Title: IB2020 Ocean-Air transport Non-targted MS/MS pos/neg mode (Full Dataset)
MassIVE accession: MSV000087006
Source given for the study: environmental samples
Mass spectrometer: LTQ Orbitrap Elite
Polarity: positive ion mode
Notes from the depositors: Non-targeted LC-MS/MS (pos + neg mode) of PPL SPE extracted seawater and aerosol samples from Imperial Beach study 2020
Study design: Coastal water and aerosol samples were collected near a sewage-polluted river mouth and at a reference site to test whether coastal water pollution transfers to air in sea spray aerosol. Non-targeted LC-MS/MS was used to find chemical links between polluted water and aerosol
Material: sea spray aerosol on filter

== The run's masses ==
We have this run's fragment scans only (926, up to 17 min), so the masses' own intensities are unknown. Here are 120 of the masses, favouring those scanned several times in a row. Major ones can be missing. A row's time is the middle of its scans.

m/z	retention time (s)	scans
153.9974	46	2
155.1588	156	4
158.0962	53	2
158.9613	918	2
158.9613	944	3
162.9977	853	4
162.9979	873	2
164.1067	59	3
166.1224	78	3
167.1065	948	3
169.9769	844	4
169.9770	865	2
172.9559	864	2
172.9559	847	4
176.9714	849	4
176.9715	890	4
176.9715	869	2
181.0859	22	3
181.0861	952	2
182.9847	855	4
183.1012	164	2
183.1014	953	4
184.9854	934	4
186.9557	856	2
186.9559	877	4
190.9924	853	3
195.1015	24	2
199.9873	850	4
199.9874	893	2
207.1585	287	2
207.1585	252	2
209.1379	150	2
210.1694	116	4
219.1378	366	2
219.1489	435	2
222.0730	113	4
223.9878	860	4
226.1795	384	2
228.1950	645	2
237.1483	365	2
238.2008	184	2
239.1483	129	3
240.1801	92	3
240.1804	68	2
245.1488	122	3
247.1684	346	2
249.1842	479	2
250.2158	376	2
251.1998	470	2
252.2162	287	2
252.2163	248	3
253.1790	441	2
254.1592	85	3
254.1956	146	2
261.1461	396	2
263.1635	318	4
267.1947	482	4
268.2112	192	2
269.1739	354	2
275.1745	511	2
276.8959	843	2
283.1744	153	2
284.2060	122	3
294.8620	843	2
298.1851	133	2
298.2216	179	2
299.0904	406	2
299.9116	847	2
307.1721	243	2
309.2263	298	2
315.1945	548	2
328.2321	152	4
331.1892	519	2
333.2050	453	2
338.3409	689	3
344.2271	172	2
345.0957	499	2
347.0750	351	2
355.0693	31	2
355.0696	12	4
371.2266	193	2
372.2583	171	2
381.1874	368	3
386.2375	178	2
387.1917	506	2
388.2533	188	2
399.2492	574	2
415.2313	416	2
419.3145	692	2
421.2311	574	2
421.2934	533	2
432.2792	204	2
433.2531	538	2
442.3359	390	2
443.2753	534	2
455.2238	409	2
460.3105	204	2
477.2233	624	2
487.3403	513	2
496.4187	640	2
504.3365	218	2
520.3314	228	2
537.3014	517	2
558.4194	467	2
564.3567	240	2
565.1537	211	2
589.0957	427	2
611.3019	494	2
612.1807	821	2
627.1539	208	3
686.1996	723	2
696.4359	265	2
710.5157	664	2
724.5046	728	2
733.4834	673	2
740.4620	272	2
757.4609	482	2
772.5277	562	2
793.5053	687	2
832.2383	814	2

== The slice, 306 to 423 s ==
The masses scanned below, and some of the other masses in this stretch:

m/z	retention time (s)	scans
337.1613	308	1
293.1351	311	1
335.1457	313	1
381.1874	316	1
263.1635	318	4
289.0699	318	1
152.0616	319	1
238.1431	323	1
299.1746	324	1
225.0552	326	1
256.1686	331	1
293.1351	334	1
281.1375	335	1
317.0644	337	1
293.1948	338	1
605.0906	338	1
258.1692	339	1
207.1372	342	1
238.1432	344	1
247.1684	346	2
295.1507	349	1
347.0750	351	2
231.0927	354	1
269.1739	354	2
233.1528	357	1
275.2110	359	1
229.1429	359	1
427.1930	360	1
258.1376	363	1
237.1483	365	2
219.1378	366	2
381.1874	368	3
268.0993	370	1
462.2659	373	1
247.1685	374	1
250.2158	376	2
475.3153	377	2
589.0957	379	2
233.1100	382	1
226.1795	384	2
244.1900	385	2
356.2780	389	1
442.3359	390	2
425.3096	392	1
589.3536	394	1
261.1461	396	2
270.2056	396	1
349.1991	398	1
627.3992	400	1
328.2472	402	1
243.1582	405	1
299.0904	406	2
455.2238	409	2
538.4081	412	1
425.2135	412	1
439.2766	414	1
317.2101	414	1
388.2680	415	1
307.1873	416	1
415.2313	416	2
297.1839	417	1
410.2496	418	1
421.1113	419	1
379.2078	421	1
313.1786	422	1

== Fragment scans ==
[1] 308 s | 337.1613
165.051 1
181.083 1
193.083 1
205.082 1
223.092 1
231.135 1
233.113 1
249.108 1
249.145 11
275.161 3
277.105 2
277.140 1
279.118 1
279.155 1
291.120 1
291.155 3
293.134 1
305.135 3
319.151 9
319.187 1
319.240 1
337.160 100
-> Ion C16H26NaO6+, likely [M+Na]+ of C16H26O6; structure open. A better scan would help confirm this.
Fragment ions: m/z 337.160 C16H26NaO6+ precursor | m/z 319.151 C16H24NaO5+ (loss of H2O) | m/z 305.135 C15H22NaO5+ (loss of CH4O) | m/z 293.134 C14H22NaO5+ (loss of C2H4O) | m/z 291.155 C15H24NaO4+ (loss of CH2O2) | m/z 291.120 C14H20NaO5+ (loss of C2H6O) | m/z 277.140 C14H22NaO4+ (loss of C2H4O2) | m/z 275.161 C15H24NaO3+ (loss of CH2O3) | m/z 249.145 C13H22NaO3+ (loss of C3H4O3) | m/z 249.108 C12H18NaO4+ (loss of C4H8O2) | m/z 233.113 C12H18NaO3+ (loss of C4H8O3) | m/z 231.135 C13H20NaO2+ (loss of C3H6O4) | m/z 223.092 C10H16NaO4+ (loss of C6H10O2) | m/z 205.082 C10H14NaO3+ (loss of C6H12O3) | m/z 193.083 C9H14NaO3+ (loss of C7H12O3) | m/z 181.083 C8H14NaO3+ (loss of C8H12O3) | m/z 165.051 C7H10NaO3+ (loss of C9H16O3)

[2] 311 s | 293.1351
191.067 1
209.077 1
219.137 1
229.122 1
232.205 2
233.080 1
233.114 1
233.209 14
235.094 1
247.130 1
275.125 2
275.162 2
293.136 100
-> Best ion formula, uncertain: C14H22NaO5+. The call may need more than this one scan.

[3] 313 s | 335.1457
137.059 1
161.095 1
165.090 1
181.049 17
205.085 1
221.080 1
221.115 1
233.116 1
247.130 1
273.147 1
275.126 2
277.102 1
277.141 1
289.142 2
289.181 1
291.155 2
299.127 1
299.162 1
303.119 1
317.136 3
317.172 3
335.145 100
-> Ion C16H24NaO6+, likely [M+Na]+ of C16H24O6; structure open.
Fragment ions: m/z 335.145 C16H24NaO6+ precursor | m/z 317.136 C16H22NaO5+ (loss of H2O) | m/z 303.119 C15H20NaO5+ (loss of CH4O) | m/z 291.155 C15H24NaO4+ (loss of CO2) | m/z 277.141 C14H22NaO4+ (loss of C2H2O2) | m/z 247.130 C13H20NaO3+ (loss of C3H4O3) | m/z 233.116 C14H17O3+ | m/z 221.115 C11H18NaO3+ (loss of C5H6O3) | m/z 221.080 C12H13O4+ | m/z 205.085 C12H13O3+ | m/z 181.049 C9H9O4+ (loss of C7H15NaO2) | m/z 165.090 C10H13O2+ (loss of C6H11NaO4) | m/z 161.095 C11H13O+ (loss of C5H11NaO5) | m/z 137.059 C8H9O2+ (loss of C8H15NaO4)

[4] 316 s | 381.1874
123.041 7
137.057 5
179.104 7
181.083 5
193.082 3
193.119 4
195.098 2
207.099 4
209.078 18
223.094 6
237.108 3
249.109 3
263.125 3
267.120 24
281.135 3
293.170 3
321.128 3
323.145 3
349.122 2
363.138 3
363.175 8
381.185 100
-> Best ion formula, uncertain: C18H30NaO7+.
Fragment ions: m/z 381.185 C18H30NaO7+ precursor | m/z 323.145 C15H24NaO6+ (loss of C3H6O) | m/z 281.135 C13H22NaO5+ (loss of C5H8O2) | m/z 267.120 C12H20NaO5+ (loss of C6H10O2) | m/z 263.125 C13H20NaO4+ (loss of C5H10O3) | m/z 249.109 C12H18NaO4+ (loss of C6H12O3) | m/z 237.108 C11H18NaO4+ (loss of C7H12O3) | m/z 223.094 C10H16NaO4+ (loss of C8H14O3) | m/z 209.078 C9H14NaO4+ (loss of C9H16O3) | m/z 207.099 C10H16NaO3+ (loss of C8H14O4) | m/z 195.098 C9H16NaO3+ (loss of C9H14O4) | m/z 193.119 C10H18NaO2+ (loss of C8H12O5) | m/z 193.082 C9H14NaO3+ (loss of C9H16O4) | m/z 181.083 C8H14NaO3+ | m/z 179.104 C9H16NaO2+ | m/z 137.057 C6H10NaO2+ | m/z 123.041 C5H8NaO2+

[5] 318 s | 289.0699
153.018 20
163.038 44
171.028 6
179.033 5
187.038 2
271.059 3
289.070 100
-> [M+H]+, C15H12O6, O=C1CC(c2ccc(O)c(O)c2)Oc2cc(O)cc(O)c21, Eriodictyol [level 2] The isomer O=C1c2cc(O)cc(O)c2OCC1c1ccc(O)c(O)c1 fits about as well.
Fragment ions: m/z 289.070 C15H13O6+ precursor | m/z 271.059 C15H11O5+ (loss of H2O) | m/z 187.038 C11H7O3+ (loss of C4H6O3) | m/z 179.033 C9H7O4+ (loss of C6H6O2) | m/z 163.038 C9H7O3+ (loss of C6H6O3) | m/z 153.018 C7H5O4+ (loss of C8H8O2)

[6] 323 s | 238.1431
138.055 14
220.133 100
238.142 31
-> Ion C13H20NO3+, likely [M+H]+ of C13H19NO3; structure open.
Fragment ions: m/z 238.142 C13H20NO3+ precursor | m/z 220.133 C13H18NO2+ (loss of H2O) | m/z 138.055 C7H8NO2+ (loss of C6H12O)

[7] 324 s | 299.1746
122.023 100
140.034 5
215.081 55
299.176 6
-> The ion is C18H23N2O2+. Class: Benzene and substituted derivatives.
Fragment ions: m/z 299.176 C18H23N2O2+ precursor | m/z 215.081 C12H11N2O2+ (loss of C6H12) | m/z 122.023 C6H4NO2+ (loss of C12H19N)

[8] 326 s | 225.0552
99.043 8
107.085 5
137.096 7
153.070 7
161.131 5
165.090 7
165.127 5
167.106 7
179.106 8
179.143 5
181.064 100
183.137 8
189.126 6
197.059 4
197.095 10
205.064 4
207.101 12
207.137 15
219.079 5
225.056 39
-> By mass alone: 99.043 C5H7O2+.

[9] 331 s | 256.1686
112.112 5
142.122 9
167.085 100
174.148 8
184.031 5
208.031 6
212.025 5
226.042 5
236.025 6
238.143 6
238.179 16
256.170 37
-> The ion is C17H22NO+. Class: Benzene and substituted derivatives. A better scan would help confirm this.
Fragment ions: m/z 256.170 C17H22NO+ precursor | m/z 167.085 C13H11+ (loss of C4H11NO) | m/z 142.122 C8H16NO+ (loss of C9H6) | m/z 112.112 C7H14N+ (loss of C10H8O)

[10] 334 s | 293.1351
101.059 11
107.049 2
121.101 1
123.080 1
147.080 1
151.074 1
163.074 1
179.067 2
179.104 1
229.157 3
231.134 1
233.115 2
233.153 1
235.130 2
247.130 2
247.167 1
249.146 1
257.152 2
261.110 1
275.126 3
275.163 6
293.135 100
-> The ion is C14H22NaO5+. Another ion of the same compound would help confirm this.
Fragment ions: m/z 293.135 C14H22NaO5+ precursor | m/z 249.146 C13H22NaO3+ (loss of CO2) | m/z 247.130 C13H20NaO3+ (loss of CH2O2) | m/z 235.130 C12H20NaO3+ (loss of C2H2O2) | m/z 233.115 C12H18NaO3+ (loss of C2H4O2) | m/z 231.134 C13H20NaO2+ (loss of CH2O3) | m/z 179.104 C9H16NaO2+ (loss of C5H6O3) | m/z 179.067 C8H12NaO3+ (loss of C6H10O2) | m/z 163.074 C10H11O2+ | m/z 151.074 C9H11O2+ (loss of C5H11NaO3) | m/z 147.080 C10H11O+ | m/z 123.080 C8H11O+ (loss of C6H11NaO4) | m/z 121.101 C9H13+ (loss of C5H9NaO5) | m/z 107.049 C7H7O+ (loss of C7H15NaO4) | m/z 101.059 C5H9O2+ (loss of C9H13NaO3)

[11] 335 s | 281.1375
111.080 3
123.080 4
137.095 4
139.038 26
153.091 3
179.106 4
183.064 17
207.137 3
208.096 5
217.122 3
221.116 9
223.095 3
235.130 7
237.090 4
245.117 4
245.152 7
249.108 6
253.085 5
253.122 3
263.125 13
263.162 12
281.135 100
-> Mass differences fit 2 H2O to 245.117, C2H4O2 to 221.116, CH2O2 + H2O to 217.122, C2H2O3 to 207.137. By mass alone: 153.091 C9H13O2+, 139.038 C7H7O3+, 137.095 C9H13O+, 123.080 C8H11O+, 111.080 C7H11O+.

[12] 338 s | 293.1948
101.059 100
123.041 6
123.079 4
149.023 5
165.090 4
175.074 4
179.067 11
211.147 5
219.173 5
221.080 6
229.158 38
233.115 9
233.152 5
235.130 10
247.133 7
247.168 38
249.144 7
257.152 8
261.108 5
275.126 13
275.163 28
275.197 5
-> The ion is C14H29O6+.

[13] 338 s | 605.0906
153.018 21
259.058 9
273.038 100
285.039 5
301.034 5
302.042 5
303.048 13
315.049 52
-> Formula C30H20O14 ([M+H]+), rings plus double bonds: 21. No structure assigned.
Fragment ions: m/z 315.049 C16H11O7+ | m/z 303.048 C15H11O7+ | m/z 301.034 C15H9O7+ | m/z 285.039 C15H9O6+ | m/z 273.038 C14H9O6+ | m/z 259.058 C14H11O5+ | m/z 153.018 C7H5O4+

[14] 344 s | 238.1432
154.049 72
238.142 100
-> Ion C13H20NO3+, likely [M+H]+ of C13H19NO3; structure open.
Fragment ions: m/z 238.142 C13H20NO3+ precursor | m/z 154.049 C7H8NO3+ (loss of C6H12)

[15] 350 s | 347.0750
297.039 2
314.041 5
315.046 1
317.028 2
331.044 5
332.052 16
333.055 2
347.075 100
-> The ion is C17H15O8+.
Fragment ions: m/z 347.075 C17H15O8+ precursor | m/z 332.052 C16H12O8+• | m/z 331.044 C16H11O8+ (loss of CH4) | m/z 317.028 C15H9O8+ (loss of C2H6) | m/z 314.041 C16H10O7+• | m/z 297.039 C16H9O6+

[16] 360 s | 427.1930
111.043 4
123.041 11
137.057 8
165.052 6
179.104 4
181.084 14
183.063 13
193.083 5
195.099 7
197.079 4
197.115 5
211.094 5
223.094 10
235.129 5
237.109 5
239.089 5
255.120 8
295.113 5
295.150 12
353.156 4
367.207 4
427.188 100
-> Mass differences fit C5H8O4 to 295.150. By mass alone: 111.043 C6H7O2+.

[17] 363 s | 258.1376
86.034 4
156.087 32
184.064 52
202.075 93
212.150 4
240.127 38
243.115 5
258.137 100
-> C10H19N5OS, seen as [M+H]+. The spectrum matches Terbutrynesulfoxide, CCNc1nc(NC(C)(C)C)nc(S(C)=O)n1 (MSI level 2). Stereochemistry is not determined.
Fragment ions: m/z 258.137 C10H20N5OS+ precursor | m/z 240.127 C10H18N5S+ (loss of H2O) | m/z 212.150 C9H18N5O+ (loss of CH2S) | m/z 202.075 C6H12N5OS+ (loss of C4H8) | m/z 184.064 C6H10N5S+ (loss of C4H10O) | m/z 156.087 C5H10N5O+ (loss of C5H10S)

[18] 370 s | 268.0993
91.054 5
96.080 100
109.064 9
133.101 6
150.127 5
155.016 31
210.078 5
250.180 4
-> Ion C13H18NO3S+, likely [M+H]+ of C13H17NO3S; structure open.
Fragment ions: m/z 155.016 C7H7O2S+ (loss of C6H11NO) | m/z 150.127 C10H16N+ (loss of C3H2O3S) | m/z 133.101 C10H13+ (loss of C3H5NO3S) | m/z 109.064 C7H9O+ (loss of C6H9NO2S) | m/z 96.080 C6H10N+ (loss of C7H8O3S) | m/z 91.054 C7H7+ (loss of C6H11NO3S)
Candidates, with the chance of each: 0.30 5-cyanopentyl 4-methylbenzenesulfonate, Cc1ccc(S(=O)(=O)OCCCCCC#N)cc1 as [M+H]+ | 0.07 (cyclohexylideneamino) 4-methylbenzenesulfonate, Cc1ccc(S(=O)(=O)ON=C2CCCCC2)cc1 as [M+H]+ | 0.03 6-[(4-methylphenyl)sulfonylamino]hexanoic acid, Cc1ccc(S(=O)(=O)NCCCCCC(=O)O)cc1 as [M+H-H2O]+ | 0.60 none of these

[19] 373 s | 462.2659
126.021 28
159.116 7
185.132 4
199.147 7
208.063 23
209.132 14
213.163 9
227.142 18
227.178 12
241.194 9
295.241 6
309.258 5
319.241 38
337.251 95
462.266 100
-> Best ion formula, uncertain: C26H40NO4S+.
Fragment ions: m/z 462.266 C26H40NO4S+ precursor | m/z 337.251 C24H33O+ (loss of C2H7NO3S) | m/z 319.241 C24H31+ | m/z 295.241 C22H31+ (loss of C4H9NO4S) | m/z 241.194 C18H25+ | m/z 227.178 C17H23+ | m/z 227.142 C16H19O+ | m/z 213.163 C16H21+ | m/z 209.132 C16H17+ | m/z 208.063 C7H14NO4S+ | m/z 199.147 C15H19+ | m/z 185.132 C14H17+ | m/z 159.116 C12H15+ | m/z 126.021 C2H8NO3S+

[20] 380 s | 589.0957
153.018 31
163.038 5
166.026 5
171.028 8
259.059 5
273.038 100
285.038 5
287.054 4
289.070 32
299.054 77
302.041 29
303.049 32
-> The ion is C30H21O13+.
Fragment ions: m/z 303.049 C15H11O7+ | m/z 302.041 C15H10O7+• | m/z 299.054 C16H11O6+ | m/z 289.070 C15H13O6+ | m/z 287.054 C15H11O6+ | m/z 285.038 C15H9O6+ | m/z 273.038 C14H9O6+ | m/z 259.059 C14H11O5+ | m/z 171.028 C7H7O5+ | m/z 163.038 C9H7O3+ | m/z 153.018 C7H5O4+

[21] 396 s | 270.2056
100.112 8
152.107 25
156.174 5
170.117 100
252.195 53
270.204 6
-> Ion C15H28NO3+, likely [M+H]+ of C15H27NO3; structure open.
Fragment ions: m/z 270.204 C15H28NO3+ precursor | m/z 252.195 C15H26NO2+ (loss of H2O) | m/z 170.117 C9H16NO2+ (loss of C6H12O) | m/z 156.174 C10H22N+ (loss of C5H6O3) | m/z 152.107 C9H14NO+ (loss of C6H14O2) | m/z 100.112 C6H14N+ (loss of C9H14O3)

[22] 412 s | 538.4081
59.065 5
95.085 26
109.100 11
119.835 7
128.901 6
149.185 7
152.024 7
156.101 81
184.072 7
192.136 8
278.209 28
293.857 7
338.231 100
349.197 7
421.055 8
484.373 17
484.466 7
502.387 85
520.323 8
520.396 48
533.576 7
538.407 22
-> Ion C31H56NO6+, likely [M+H]+ of C31H55NO6; structure open.
Fragment ions: m/z 538.407 C31H56NO6+ precursor | m/z 520.396 C31H54NO5+ (loss of H2O) | m/z 502.387 C31H52NO4+ (loss of 2 H2O) | m/z 338.231 C19H32NO4+ | m/z 156.101 C8H14NO2+ | m/z 109.100 C8H13+ | m/z 95.085 C7H11+

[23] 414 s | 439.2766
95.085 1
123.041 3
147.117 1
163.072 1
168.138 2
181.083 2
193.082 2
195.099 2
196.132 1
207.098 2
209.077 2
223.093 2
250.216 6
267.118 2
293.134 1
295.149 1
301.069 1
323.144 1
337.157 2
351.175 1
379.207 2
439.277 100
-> By mass alone: 168.138 C10H18NO+, 147.117 C11H15+, 95.085 C7H11+.

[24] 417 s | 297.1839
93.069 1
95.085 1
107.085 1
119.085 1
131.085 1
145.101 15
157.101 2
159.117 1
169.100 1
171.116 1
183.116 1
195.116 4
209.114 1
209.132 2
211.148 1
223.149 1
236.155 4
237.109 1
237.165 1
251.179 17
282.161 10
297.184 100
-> The ion is C20H25O2+.
Fragment ions: m/z 297.184 C20H25O2+ precursor | m/z 282.161 C19H22O2+• | m/z 251.179 C19H23+ (loss of CH2O2) | m/z 236.155 C18H20+• | m/z 211.148 C16H19+ (loss of C4H6O2) | m/z 209.132 C16H17+ (loss of C4H8O2) | m/z 195.116 C15H15+ (loss of C5H10O2) | m/z 183.116 C14H15+ (loss of C6H10O2) | m/z 171.116 C13H15+ (loss of C7H10O2) | m/z 169.100 C13H13+ (loss of C7H12O2) | m/z 159.117 C12H15+ (loss of C8H10O2) | m/z 157.101 C12H13+ (loss of C8H12O2) | m/z 145.101 C11H13+ (loss of C9H12O2) | m/z 131.085 C10H11+ (loss of C10H14O2) | m/z 119.085 C9H11+ (loss of C11H14O2) | m/z 107.085 C8H11+ (loss of C12H14O2) | m/z 95.085 C7H11+ | m/z 93.069 C7H9+

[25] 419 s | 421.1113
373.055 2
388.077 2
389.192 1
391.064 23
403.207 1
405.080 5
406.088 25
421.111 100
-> Ion C20H21O10+, likely [M+H]+ of C20H20O10; structure open.
Fragment ions: m/z 421.111 C20H21O10+ precursor | m/z 406.088 C19H18O10+• | m/z 405.080 C19H17O10+ (loss of CH4) | m/z 391.064 C18H15O10+ (loss of C2H6) | m/z 373.055 C18H13O9+

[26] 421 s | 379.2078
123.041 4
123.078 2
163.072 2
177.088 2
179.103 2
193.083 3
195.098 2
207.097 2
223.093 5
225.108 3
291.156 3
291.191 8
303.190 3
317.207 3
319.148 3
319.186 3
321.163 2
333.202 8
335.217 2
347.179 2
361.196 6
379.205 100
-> Mass differences fit CH2O2 to 333.202.

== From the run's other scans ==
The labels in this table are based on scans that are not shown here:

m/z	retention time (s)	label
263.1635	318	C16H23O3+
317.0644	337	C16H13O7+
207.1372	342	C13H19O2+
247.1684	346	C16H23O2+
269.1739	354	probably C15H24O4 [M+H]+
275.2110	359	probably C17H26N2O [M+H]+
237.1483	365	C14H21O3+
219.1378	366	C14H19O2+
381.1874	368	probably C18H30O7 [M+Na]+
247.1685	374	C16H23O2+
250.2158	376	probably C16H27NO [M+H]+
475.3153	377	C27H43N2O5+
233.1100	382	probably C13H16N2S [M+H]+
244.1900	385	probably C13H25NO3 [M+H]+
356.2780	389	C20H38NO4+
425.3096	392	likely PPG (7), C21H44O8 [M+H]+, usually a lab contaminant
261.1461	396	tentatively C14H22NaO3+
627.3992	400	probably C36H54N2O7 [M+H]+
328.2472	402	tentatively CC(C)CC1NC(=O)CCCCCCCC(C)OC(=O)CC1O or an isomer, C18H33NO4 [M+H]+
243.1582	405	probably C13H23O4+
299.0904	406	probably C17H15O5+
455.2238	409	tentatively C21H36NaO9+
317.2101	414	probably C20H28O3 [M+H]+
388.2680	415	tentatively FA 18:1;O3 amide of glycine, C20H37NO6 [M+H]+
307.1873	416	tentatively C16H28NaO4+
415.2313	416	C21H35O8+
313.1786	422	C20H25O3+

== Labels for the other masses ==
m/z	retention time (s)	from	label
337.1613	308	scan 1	probably C16H26O6 [M+Na]+
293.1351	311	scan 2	tentatively C14H22NaO5+
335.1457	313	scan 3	probably C16H24O6 [M+Na]+
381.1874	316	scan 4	tentatively C18H30NaO7+
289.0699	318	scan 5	putatively Eriodictyol or an isomer, C15H12O6 [M+H]+
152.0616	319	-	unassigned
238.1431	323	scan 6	probably C13H19NO3 [M+H]+
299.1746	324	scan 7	C18H23N2O2+
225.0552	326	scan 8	unassigned
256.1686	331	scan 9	probably C17H22NO+
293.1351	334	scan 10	probably C14H22NaO5+
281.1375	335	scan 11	unassigned
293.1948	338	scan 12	probably C14H29O6+
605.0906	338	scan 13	probably C30H20O14 [M+H]+
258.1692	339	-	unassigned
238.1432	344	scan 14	probably C13H19NO3 [M+H]+
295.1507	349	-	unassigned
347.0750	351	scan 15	C17H15O8+
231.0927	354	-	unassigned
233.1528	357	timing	probably [M+H-2H2O]+ of the molecule that gives 269.1739 (C15H24O4)
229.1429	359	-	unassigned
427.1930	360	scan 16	unassigned
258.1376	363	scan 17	putatively Terbutrynesulfoxide, C10H19N5OS [M+H]+
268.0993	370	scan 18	probably C13H17NO3S [M+H]+
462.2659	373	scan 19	tentatively C26H40NO4S+
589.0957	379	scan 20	C30H21O13+
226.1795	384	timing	probably [M+H-H2O]+ of the molecule that gives 244.1900 (C13H25NO3)
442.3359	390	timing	probably [M+NH4]+ of the molecule that gives 425.3096 (likely PPG (7)), usually a lab contaminant
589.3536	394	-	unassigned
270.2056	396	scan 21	probably C15H27NO3 [M+H]+
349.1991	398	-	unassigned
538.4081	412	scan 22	probably C31H55NO6 [M+H]+
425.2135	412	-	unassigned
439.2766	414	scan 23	unassigned
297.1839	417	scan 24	C20H25O2+
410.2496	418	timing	probably [M+Na]+ of the molecule that gives 388.2680 (tentatively FA 18:1;O3 amide of glycine)
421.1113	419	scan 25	probably C20H20O10 [M+H]+
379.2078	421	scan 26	unassigned

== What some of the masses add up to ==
- At 354 s, 2 masses probably come from one molecule, C15H24O4: 269.1739 [M+H]+ and 233.1528 [M+H-2H2O]+.
- At 385 s, 2 masses probably come from one molecule, C13H25NO3: 244.1900 [M+H]+ and 226.1795 [M+H-H2O]+.
- At 392 s, 2 masses probably come from one molecule, likely PPG (7) (C21H44O8), usually a lab contaminant: 425.3096 [M+H]+ and 442.3359 [M+NH4]+.
- At 415 s, 2 masses probably come from one molecule, tentatively FA 18:1;O3 amide of glycine (C20H37NO6): 388.2680 [M+H]+ and 410.2496 [M+Na]+.